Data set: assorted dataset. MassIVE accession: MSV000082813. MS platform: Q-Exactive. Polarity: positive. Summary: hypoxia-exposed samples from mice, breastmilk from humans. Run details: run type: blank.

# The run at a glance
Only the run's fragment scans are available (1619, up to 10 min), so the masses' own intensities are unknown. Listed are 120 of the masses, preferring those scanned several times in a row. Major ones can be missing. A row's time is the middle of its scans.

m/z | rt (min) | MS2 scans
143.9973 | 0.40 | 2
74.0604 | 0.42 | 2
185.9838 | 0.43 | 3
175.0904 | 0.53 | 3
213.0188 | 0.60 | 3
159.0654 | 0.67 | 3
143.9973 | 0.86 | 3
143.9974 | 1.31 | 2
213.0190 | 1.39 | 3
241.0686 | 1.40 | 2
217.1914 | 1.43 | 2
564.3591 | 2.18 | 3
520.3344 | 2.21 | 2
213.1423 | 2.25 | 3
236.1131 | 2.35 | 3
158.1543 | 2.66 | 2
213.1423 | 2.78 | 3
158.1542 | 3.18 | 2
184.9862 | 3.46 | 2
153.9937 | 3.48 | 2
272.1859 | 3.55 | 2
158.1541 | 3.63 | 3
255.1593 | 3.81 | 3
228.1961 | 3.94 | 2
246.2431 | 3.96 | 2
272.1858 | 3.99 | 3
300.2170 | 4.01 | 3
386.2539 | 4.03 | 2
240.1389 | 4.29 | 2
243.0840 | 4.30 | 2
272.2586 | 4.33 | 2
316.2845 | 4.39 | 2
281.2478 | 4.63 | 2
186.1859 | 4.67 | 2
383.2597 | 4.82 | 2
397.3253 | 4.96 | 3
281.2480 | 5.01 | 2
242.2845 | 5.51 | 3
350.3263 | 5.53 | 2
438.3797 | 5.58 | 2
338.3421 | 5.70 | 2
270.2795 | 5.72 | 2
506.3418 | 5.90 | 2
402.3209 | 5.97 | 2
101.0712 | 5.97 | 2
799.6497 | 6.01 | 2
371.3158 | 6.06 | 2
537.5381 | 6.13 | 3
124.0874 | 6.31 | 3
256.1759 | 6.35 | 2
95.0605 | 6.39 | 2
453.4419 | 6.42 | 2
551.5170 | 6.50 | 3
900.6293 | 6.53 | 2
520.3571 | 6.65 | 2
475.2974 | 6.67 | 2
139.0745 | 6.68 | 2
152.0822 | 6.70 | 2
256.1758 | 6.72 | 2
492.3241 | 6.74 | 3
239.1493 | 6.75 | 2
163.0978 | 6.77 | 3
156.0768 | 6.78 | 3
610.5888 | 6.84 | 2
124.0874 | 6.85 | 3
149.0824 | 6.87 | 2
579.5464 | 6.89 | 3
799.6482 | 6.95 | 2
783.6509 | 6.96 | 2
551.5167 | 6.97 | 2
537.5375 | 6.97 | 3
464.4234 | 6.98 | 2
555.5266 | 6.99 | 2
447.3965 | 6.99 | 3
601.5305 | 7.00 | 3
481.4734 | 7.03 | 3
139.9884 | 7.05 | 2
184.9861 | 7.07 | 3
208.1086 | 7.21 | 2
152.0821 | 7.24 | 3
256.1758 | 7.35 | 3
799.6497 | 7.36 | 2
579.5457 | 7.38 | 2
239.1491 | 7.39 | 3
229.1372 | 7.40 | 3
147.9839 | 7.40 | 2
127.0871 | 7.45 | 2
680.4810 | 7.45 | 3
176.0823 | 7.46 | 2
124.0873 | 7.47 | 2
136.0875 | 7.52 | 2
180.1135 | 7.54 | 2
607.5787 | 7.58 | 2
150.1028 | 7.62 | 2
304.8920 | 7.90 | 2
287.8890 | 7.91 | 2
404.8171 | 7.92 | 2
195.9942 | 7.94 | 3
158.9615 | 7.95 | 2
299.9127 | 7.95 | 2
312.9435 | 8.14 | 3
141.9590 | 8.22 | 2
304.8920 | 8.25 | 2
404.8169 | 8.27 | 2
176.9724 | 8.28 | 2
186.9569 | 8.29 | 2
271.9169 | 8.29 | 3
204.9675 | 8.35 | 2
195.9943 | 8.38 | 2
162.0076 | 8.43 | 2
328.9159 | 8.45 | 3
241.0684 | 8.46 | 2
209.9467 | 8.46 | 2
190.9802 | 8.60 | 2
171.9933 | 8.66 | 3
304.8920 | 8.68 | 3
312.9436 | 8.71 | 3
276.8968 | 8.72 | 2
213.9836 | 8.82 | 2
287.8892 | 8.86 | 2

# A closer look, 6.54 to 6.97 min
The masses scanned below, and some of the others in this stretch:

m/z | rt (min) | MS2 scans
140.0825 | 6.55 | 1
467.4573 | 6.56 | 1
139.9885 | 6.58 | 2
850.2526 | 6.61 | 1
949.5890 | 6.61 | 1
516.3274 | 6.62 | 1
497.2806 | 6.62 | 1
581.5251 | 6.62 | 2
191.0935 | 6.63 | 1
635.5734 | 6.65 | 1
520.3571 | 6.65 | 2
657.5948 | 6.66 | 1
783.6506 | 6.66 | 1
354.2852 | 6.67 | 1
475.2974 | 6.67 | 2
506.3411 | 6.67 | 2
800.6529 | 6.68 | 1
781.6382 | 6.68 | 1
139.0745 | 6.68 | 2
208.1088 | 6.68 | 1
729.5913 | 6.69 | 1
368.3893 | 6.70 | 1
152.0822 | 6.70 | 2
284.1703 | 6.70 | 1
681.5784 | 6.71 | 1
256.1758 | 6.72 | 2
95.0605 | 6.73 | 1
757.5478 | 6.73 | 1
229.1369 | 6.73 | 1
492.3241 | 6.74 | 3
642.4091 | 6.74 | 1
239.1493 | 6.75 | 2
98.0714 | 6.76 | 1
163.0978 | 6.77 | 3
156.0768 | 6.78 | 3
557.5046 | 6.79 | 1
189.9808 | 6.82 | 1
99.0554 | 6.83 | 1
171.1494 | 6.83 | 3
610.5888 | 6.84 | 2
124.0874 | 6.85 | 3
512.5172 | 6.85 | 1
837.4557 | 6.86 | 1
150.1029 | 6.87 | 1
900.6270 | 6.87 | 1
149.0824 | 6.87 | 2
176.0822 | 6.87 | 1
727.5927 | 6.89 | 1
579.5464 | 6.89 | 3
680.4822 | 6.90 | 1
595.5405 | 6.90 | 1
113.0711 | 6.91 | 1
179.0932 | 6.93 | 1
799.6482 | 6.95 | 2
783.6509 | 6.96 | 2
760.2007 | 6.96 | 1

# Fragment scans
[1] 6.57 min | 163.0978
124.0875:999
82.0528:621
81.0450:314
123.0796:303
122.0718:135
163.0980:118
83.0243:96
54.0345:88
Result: Composition C8H11N4+; not identified further. (p = 0.94).
Peaks: m/z 54.0345 C3H4N+ | m/z 81.0450 C4H5N2+ (loss of C4H6N2) | m/z 122.0718 C6H8N3+ (loss of C2H3N) | m/z 123.0796 C6H9N3+• | m/z 124.0875 C6H10N3+ (loss of C2HN) | m/z 163.0980 precursor

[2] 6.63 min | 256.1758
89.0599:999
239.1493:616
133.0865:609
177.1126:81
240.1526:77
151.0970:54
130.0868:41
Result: pentaethylene glycol, OCCOCCOCCOCCOCCO; C10H22O6, [M+NH4]+. No standard was run. (p = 0.91). Likely class: Organooxygen compounds.
Chance of each structure for C10H22O6 [M+NH4]+: pentaethylene glycol, OCCOCCOCCOCCOCCO: 0.91 | other: 0.09
Peaks: m/z 89.0599 C4H9O2+ | m/z 133.0865 C6H13O3+ | m/z 151.0970 C6H15O4+ | m/z 177.1126 C8H17O4+ | m/z 239.1493 C10H23O6+ (loss of NH3)

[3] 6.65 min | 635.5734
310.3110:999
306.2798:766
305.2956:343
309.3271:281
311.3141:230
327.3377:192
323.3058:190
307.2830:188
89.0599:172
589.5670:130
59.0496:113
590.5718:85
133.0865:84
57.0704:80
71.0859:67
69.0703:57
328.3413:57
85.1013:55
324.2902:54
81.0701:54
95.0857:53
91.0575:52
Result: Tentative composition C39H75N2O4+. (p = 0.59).
Peaks: m/z 57.0704 C4H9+ | m/z 59.0496 C3H7O+ | m/z 69.0703 C5H9+ | m/z 71.0859 C5H11+ | m/z 81.0701 C6H9+ | m/z 85.1013 C6H13+ | m/z 95.0857 C7H11+ | m/z 305.2956 C20H37N2+ | m/z 306.2798 C20H36NO+ | m/z 309.3271 C20H41N2+ | m/z 310.3110 C20H40NO+ | m/z 323.3058 C20H39N2O+ | m/z 324.2902 C20H38NO2+ | m/z 327.3377 C20H43N2O+ | m/z 589.5670 C38H73N2O2+ (loss of CH2O2)

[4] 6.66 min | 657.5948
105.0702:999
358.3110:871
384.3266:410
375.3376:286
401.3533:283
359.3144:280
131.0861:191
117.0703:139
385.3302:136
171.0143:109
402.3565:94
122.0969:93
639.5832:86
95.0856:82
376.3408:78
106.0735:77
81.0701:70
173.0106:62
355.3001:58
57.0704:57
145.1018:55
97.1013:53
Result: Tentative composition C42H77N2O3+. (p = 0.65).
Peaks: m/z 57.0704 C4H9+ | m/z 81.0701 C6H9+ | m/z 95.0856 C7H11+ | m/z 97.1013 C7H13+ | m/z 105.0702 C8H9+ | m/z 117.0703 C9H9+ | m/z 122.0969 C8H12N+ | m/z 131.0861 C10H11+ | m/z 145.1018 C11H13+ | m/z 355.3001 C25H39O+ | m/z 358.3110 C24H40NO+ | m/z 375.3376 C24H43N2O+ | m/z 384.3266 C26H42NO+ | m/z 401.3533 C26H45N2O+ | m/z 639.5832 C42H75N2O2+ (loss of H2O)

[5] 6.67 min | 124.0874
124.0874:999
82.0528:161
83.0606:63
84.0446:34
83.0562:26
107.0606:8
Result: Composition C6H10N3+; not identified further. (p = 1.00).
Peaks: m/z 83.0606 C4H7N2+ (loss of C2H3N) | m/z 107.0606 C6H7N2+ (loss of NH3) | m/z 124.0874 precursor

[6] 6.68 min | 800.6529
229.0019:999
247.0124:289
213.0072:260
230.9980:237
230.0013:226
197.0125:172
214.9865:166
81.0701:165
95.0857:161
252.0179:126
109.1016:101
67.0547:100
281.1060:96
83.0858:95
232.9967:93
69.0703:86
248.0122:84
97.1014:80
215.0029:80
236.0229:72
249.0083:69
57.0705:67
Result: Small ions: 109.1016 C8H13+, 97.1014 C7H13+, 95.0857 C7H11+, 83.0858 C6H11+, 81.0701 C6H9+, 69.0703 C5H9+, 67.0547 C5H7+, 57.0705 C4H9+. Formula: undetermined. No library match.

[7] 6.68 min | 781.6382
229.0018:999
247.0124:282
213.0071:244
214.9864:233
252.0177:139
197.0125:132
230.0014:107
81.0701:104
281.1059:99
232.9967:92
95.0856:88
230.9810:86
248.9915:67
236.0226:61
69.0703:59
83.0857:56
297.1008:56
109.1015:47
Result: Small ions: 95.0856 C7H11+, 83.0857 C6H11+, 81.0701 C6H9+, 69.0703 C5H9+. Formula: undetermined. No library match.

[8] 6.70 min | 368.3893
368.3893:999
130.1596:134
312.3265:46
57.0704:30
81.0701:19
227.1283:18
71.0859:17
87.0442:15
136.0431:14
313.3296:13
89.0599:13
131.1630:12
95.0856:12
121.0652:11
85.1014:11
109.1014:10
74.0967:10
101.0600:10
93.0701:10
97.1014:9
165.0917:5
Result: Likely formula C24H49NO ([M+H]+, ion C24H50NO+). (p = 0.94).
Chance of each structure for C24H49NO [M+H]+: N,N-dibutylhexadecanamide, CCCCCCCCCCCCCCCC(=O)N(CCCC)CCCC: 0.50 | other: 0.50
Peaks: m/z 57.0704 C4H9+ | m/z 71.0859 C5H11+ | m/z 74.0967 C4H12N+ | m/z 81.0701 C6H9+ | m/z 85.1014 C6H13+ | m/z 93.0701 C7H9+ | m/z 95.0856 C7H11+ | m/z 97.1014 C7H13+ | m/z 109.1014 C8H13+ | m/z 130.1596 C8H20N+ | m/z 312.3265 C20H42NO+ (loss of C4H8) | m/z 368.3893 precursor

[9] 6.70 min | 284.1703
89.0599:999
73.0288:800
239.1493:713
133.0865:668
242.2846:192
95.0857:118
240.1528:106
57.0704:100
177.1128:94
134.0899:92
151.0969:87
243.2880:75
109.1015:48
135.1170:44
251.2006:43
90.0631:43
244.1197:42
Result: Likely formula C11H22O7 ([M+NH4]+, ion C11H26NO7+). (p = 0.91).
Chance of each structure for C11H22O7 [M+NH4]+: O=COCCOCCOCCOCCOCCO (in silico): 0.21 | other: 0.79
Peaks: m/z 57.0704 C4H9+ | m/z 73.0288 C3H5O2+ | m/z 89.0599 C4H9O2+ | m/z 95.0857 C7H11+ | m/z 109.1015 C8H13+ | m/z 133.0865 C6H13O3+ | m/z 135.1170 C10H15+ | m/z 151.0969 C6H15O4+ | m/z 177.1128 C8H17O4+ | m/z 239.1493 C10H23O6+ (loss of CH3NO)

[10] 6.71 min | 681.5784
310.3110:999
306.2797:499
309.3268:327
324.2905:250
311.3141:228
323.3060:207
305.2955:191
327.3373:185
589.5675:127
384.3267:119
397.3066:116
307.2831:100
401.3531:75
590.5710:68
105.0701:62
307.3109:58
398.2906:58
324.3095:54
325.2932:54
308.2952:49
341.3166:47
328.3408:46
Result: Likely formula C40H76N2O6 ([M+H]+, ion C40H77N2O6+). (p = 0.73).
Peaks: m/z 105.0701 C8H9+ | m/z 305.2955 C20H37N2+ | m/z 306.2797 C20H36NO+ | m/z 307.3109 C20H39N2+ | m/z 308.2952 C20H38NO+ | m/z 309.3268 C20H41N2+ | m/z 310.3110 C20H40NO+ | m/z 323.3060 C20H39N2O+ | m/z 324.2905 C20H38NO2+ | m/z 327.3373 C20H43N2O+ | m/z 341.3166 C20H41N2O2+ | m/z 397.3066 C22H41N2O4+ | m/z 398.2906 C22H40NO5+ | m/z 589.5675 C38H73N2O2+ (loss of C2H4O4)

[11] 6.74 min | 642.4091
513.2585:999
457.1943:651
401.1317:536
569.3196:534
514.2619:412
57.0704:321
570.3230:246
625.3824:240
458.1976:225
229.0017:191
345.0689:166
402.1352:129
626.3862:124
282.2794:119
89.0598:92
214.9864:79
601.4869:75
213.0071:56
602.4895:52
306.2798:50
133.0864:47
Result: Neutral losses: NH3 to 625.3824. Small ions: 89.0598 C4H9O2+, 57.0704 C4H9+. Formula: undetermined. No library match.

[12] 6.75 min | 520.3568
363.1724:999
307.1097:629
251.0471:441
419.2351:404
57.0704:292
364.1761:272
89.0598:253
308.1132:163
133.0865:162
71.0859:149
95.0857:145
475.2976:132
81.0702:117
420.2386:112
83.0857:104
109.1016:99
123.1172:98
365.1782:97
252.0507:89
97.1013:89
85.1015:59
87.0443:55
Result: Tentatively bis(2,4-ditert-butylphenyl) ethyl phosphate, CCOP(=O)(Oc1ccc(C(C)(C)C)cc1C(C)(C)C)Oc1ccc(C(C)(C)C)cc1C(C)(C)C (C30H47O4P, [M+NH4]+). (p = 0.62).
Chance of each structure for C30H47O4P [M+NH4]+: bis(2,4-ditert-butylphenyl) ethyl phosphate, CCOP(=O)(Oc1ccc(C(C)(C)C)cc1C(C)(C)C)Oc1ccc(C(C)(C)C)cc1C(C)(C)C: 0.62 | other: 0.38
Peaks: m/z 57.0704 C4H9+ | m/z 71.0859 C5H11+ | m/z 81.0702 C6H9+ | m/z 83.0857 C6H11+ | m/z 85.1015 C6H13+ | m/z 95.0857 C7H11+ | m/z 97.1013 C7H13+ | m/z 109.1016 C8H13+ | m/z 123.1172 C9H15+ | m/z 251.0471 C12H12O4P+ | m/z 307.1097 C16H20O4P+ | m/z 363.1724 C20H28O4P+ | m/z 419.2351 C24H36O4P+ | m/z 475.2976 C28H44O4P+ (loss of C2H7N)

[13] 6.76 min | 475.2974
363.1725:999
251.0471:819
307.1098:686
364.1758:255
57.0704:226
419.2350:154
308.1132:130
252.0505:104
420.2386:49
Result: Likely formula C28H43O4P ([M+H]+, ion C28H44O4P+). (p = 0.90). Likely class: Organic phosphoric acids and derivatives.
Peaks: m/z 57.0704 C4H9+ | m/z 251.0471 C12H12O4P+ | m/z 307.1098 C16H20O4P+ | m/z 363.1725 C20H28O4P+ | m/z 419.2350 C24H36O4P+ (loss of C4H8)

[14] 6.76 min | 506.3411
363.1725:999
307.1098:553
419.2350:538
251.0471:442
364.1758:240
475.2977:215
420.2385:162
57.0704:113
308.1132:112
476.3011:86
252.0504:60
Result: Neutral losses: CH5N to 475.2977. Small ions: 57.0704 C4H9+. Formula: undetermined. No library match.

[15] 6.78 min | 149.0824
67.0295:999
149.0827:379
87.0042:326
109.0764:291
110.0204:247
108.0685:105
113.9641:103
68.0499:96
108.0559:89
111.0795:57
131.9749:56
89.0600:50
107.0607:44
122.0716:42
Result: Composition C7H9N4+; not identified further. (p = 0.99).
Chance of each structure for C7H8N4 [M+H]+: (2,6-dimethylpyrimidin-4-yl)cyanamide, Cc1cc(NC#N)nc(C)n1: 0.07 | 5,7-dimethyl-[1,2,4]triazolo[1,5-a]pyrimidine, Cc1cc(C)n2ncnc2n1: 0.03 | other: 0.90
Peaks: m/z 67.0295 C3H3N2+ (loss of C4H6N2) | m/z 68.0499 C4H6N+ (loss of C3H3N3) | m/z 107.0607 C6H7N2+ (loss of CH2N2) | m/z 108.0559 C5H6N3+ (loss of C2H3N) | m/z 108.0685 C6H8N2+• | m/z 109.0764 C6H9N2+ (loss of CN2) | m/z 122.0716 C6H8N3+ (loss of HCN) | m/z 149.0827 precursor

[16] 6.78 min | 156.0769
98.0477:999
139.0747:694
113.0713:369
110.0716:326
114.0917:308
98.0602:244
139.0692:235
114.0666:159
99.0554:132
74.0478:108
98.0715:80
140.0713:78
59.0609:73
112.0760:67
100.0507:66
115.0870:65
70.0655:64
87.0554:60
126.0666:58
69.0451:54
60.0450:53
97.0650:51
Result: Likely formula C6H9N3O2 ([M+H]+, ion C6H10N3O2+). (p = 0.71).
Peaks: m/z 59.0609 C2H7N2+ (loss of C4H3NO2) | m/z 60.0450 C2H6NO+ (loss of C4H4N2O) | m/z 69.0451 C3H5N2+ (loss of C3H5NO2) | m/z 70.0655 C4H8N+ (loss of C2H2N2O2) | m/z 87.0554 C3H7N2O+ (loss of C3H3NO) | m/z 98.0602 C5H8NO+ (loss of CH2N2O) | m/z 98.0715 C4H8N3+ (loss of C2H2O2) | m/z 99.0554 C4H7N2O+ (loss of C2H3NO) | m/z 100.0507 C3H6N3O+ (loss of C3H4O) | m/z 110.0716 C5H8N3+ (loss of CH2O2) | m/z 113.0713 C5H9N2O+ (loss of HNCO) | m/z 114.0666 C4H8N3O+ (loss of C2H2O) | m/z 126.0666 C5H8N3O+ (loss of CH2O) | m/z 139.0747 C6H9N3O+•

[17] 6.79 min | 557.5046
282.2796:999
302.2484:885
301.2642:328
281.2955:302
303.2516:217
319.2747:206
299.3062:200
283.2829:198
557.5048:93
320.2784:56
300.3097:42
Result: Likely formula C36H64N2O2 ([M+H]+, ion C36H65N2O2+). (p = 0.91).
Peaks: m/z 281.2955 C18H37N2+ | m/z 282.2796 C18H36NO+ | m/z 299.3062 C18H39N2O+ | m/z 301.2642 C20H33N2+ | m/z 302.2484 C20H32NO+ | m/z 319.2747 C20H35N2O+ | m/z 557.5048 precursor

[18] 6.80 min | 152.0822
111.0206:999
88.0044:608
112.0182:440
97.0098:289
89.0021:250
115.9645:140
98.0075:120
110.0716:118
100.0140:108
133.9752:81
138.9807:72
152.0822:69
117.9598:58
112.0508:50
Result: Tentative composition C7H10N3O+. This scan alone may not settle the call. Much of the strong signal is not assigned to this ion.

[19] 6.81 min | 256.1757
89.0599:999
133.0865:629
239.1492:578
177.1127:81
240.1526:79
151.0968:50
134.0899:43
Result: pentaethylene glycol, OCCOCCOCCOCCOCCO; C10H22O6, [M+NH4]+. No standard was run. (p = 0.91).
Chance of each structure for C10H22O6 [M+NH4]+: pentaethylene glycol, OCCOCCOCCOCCOCCO: 0.91 | other: 0.09
Peaks: m/z 89.0599 C4H9O2+ | m/z 133.0865 C6H13O3+ | m/z 151.0968 C6H15O4+ | m/z 177.1127 C8H17O4+ | m/z 239.1492 C10H23O6+ (loss of NH3)

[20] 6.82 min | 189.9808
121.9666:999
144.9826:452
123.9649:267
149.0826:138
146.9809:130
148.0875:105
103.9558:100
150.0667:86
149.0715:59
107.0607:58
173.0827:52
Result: Candidate ion formulas, none certain: C5H4NO5S+, score 0.11. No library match.

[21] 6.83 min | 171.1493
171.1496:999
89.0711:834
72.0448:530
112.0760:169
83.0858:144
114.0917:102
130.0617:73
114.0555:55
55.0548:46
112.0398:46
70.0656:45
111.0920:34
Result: Likely formula C9H18N2O ([M+H]+, ion C9H19N2O+). (p = 0.87).
Chance of each structure for C9H18N2O [M+H]+: 3-Cyclohexyl-1,1-dimethylurea, CN(C)C(=O)NC1CCCCC1: 0.27 | other: 0.73
Peaks: m/z 55.0548 C4H7+ | m/z 70.0656 C4H8N+ | m/z 72.0448 C3H6NO+ (loss of C6H13N) | m/z 83.0858 C6H11+ (loss of C3H8N2O) | m/z 89.0711 C3H9N2O+ (loss of C6H10) | m/z 111.0920 C6H11N2+ (loss of C3H8O) | m/z 112.0760 C6H10NO+ (loss of C3H9N) | m/z 114.0917 C6H12NO+ (loss of C3H7N) | m/z 171.1496 precursor

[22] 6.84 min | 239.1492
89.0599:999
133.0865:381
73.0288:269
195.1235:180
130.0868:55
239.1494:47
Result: This mass peaks at the same time as that of scan 2, and together they fit one molecule, C10H22O6, as [M+NH4]+ there and [M+H]+ here. [M+H]+ of C10H22O6, probably pentaethylene glycol, OCCOCCOCCOCCOCCO. (p = 0.87). Likely class: Organooxygen compounds.
Chance of each structure for C10H22O6 [M+H]+: pentaethylene glycol, OCCOCCOCCOCCOCCO: 0.87 | other: 0.13
Peaks: m/z 73.0288 C3H5O2+ | m/z 89.0599 C4H9O2+ | m/z 133.0865 C6H13O3+ | m/z 195.1235 C8H19O5+ (loss of C2H4O) | m/z 239.1494 precursor

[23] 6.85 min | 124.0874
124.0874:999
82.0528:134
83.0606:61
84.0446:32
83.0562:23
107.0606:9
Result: Composition C6H10N3+; not identified further. Possibly formed in the source. (p = 0.99).
Peaks: m/z 83.0606 C4H7N2+ (loss of C2H3N) | m/z 107.0606 C6H7N2+ (loss of NH3) | m/z 124.0874 precursor

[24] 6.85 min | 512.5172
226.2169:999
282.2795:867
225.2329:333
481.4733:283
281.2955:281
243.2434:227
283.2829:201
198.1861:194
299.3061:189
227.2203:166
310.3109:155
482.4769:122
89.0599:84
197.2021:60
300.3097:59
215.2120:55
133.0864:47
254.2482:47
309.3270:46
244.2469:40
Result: Neutral losses: CH5N to 481.4733. Small ions: 89.0599 C4H9O2+. Formula: undetermined. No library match.

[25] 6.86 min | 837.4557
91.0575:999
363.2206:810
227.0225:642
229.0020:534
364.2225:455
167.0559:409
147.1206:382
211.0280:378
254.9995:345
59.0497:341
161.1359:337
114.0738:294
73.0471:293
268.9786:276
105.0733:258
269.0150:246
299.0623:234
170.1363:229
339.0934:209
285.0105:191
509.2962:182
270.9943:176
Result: Small ions: 59.0497 C3H7O+. Formula: undetermined. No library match.

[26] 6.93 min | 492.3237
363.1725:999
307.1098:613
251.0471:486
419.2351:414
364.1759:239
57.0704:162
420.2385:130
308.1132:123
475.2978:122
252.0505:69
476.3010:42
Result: Elutes with scan 13, and together they fit one molecule, C28H43O4P, as [M+H]+ there and [M+NH4]+ here. Tentatively bis(2,4-ditert-butylphenyl) hydrogen phosphate, CC(C)(C)c1ccc(OP(=O)(O)Oc2ccc(C(C)(C)C)cc2C(C)(C)C)c(C(C)(C)C)c1 (C28H43O4P, [M+NH4]+). (p = 0.64).
Chance of each structure for C28H43O4P [M+NH4]+: bis(2,4-ditert-butylphenyl) hydrogen phosphate, CC(C)(C)c1ccc(OP(=O)(O)Oc2ccc(C(C)(C)C)cc2C(C)(C)C)c(C(C)(C)C)c1: 0.64 | bis(2,6-ditert-butylphenyl) hydrogen phosphate, CC(C)(C)c1cccc(C(C)(C)C)c1OP(=O)(O)Oc1c(C(C)(C)C)cccc1C(C)(C)C: 0.04 | bis(3,5-ditert-butylphenyl) hydrogen phosphate, CC(C)(C)c1cc(OP(=O)(O)Oc2cc(C(C)(C)C)cc(C(C)(C)C)c2)cc(C(C)(C)C)c1: 0.03 | other: 0.29
Peaks: m/z 57.0704 C4H9+ | m/z 251.0471 C12H12O4P+ | m/z 307.1098 C16H20O4P+ | m/z 363.1725 C20H28O4P+ | m/z 419.2351 C24H36O4P+ (loss of C4H11N) | m/z 475.2978 C28H44O4P+ (loss of NH3)

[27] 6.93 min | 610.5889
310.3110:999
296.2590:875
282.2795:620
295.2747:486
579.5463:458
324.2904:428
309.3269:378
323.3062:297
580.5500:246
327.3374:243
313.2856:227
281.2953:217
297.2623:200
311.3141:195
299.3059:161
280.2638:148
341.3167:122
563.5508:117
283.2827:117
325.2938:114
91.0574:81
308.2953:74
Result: Neutral losses: CH5N to 579.5463. Candidate ion formulas, none certain: C37H76N3O3+, score 0.17. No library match.

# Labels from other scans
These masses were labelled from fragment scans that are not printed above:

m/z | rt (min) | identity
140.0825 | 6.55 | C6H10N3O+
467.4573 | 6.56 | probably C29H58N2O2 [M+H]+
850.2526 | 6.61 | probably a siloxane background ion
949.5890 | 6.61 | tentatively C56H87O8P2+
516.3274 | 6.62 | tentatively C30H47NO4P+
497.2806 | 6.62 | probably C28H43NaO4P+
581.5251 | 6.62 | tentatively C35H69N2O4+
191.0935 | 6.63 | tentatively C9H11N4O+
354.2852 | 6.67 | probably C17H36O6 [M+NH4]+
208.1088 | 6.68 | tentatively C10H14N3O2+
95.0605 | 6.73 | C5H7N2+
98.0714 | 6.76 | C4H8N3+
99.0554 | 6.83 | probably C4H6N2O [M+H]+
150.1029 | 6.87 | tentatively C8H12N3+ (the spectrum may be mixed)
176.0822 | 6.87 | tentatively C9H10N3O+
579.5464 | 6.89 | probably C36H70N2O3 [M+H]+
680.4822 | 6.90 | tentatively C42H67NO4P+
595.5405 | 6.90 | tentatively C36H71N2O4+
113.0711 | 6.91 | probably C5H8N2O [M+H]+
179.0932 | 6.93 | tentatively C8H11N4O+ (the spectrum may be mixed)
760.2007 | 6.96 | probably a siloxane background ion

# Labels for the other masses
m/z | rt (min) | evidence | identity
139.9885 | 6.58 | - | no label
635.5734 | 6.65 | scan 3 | tentatively C39H75N2O4+
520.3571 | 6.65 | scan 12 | tentatively bis(2,4-ditert-butylphenyl) ethyl phosphate, C30H47O4P [M+NH4]+, usually a lab contaminant
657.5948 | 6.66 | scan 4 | tentatively C42H77N2O3+
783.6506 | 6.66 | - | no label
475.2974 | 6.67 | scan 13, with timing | probably [M+H]+ of the molecule that gives 492.3241 (C28H43O4P), usually a lab contaminant
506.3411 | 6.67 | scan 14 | no label
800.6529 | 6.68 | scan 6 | no label
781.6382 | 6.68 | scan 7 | no label
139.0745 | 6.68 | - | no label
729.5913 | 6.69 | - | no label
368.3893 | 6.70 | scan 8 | probably C24H49NO [M+H]+
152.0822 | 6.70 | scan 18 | tentatively C7H10N3O+ (the spectrum may be mixed)
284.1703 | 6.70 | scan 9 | probably C11H22O7 [M+NH4]+
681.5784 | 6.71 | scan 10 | probably C40H76N2O6 [M+H]+
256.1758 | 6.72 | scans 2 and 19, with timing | probably [M+NH4]+ of the molecule that gives 239.1493 (likely pentaethylene glycol), usually a lab contaminant
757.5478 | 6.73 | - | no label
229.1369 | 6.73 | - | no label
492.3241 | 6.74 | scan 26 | tentatively bis(2,4-ditert-butylphenyl) hydrogen phosphate, C28H43O4P [M+NH4]+, usually a lab contaminant
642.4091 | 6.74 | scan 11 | no label
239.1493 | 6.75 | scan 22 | likely pentaethylene glycol, C10H22O6 [M+H]+, usually a lab contaminant
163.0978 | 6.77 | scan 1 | C8H11N4+
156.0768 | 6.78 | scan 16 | probably C6H9N3O2 [M+H]+
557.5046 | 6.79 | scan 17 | probably C36H64N2O2 [M+H]+
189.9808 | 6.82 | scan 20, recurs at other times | no label (perhaps background, or a peak's tail)
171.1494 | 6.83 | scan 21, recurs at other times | probably C9H18N2O [M+H]+ (perhaps background, or a peak's tail)
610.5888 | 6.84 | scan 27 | no label
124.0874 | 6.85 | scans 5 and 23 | C6H10N3+
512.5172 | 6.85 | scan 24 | no label
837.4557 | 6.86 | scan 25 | no label
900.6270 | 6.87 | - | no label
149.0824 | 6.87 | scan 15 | C7H9N4+
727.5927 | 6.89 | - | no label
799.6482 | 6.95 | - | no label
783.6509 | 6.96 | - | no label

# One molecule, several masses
- At 6.74 min, 2 masses probably come from one molecule, tentatively bis(2,4-ditert-butylphenyl) hydrogen phosphate (C28H43O4P), usually a lab contaminant: 492.3241 [M+NH4]+ and 475.2974 [M+H]+.
- At 6.75 min, 2 masses probably come from one molecule, likely pentaethylene glycol (C10H22O6), usually a lab contaminant: 239.1493 [M+H]+ and 256.1758 [M+NH4]+.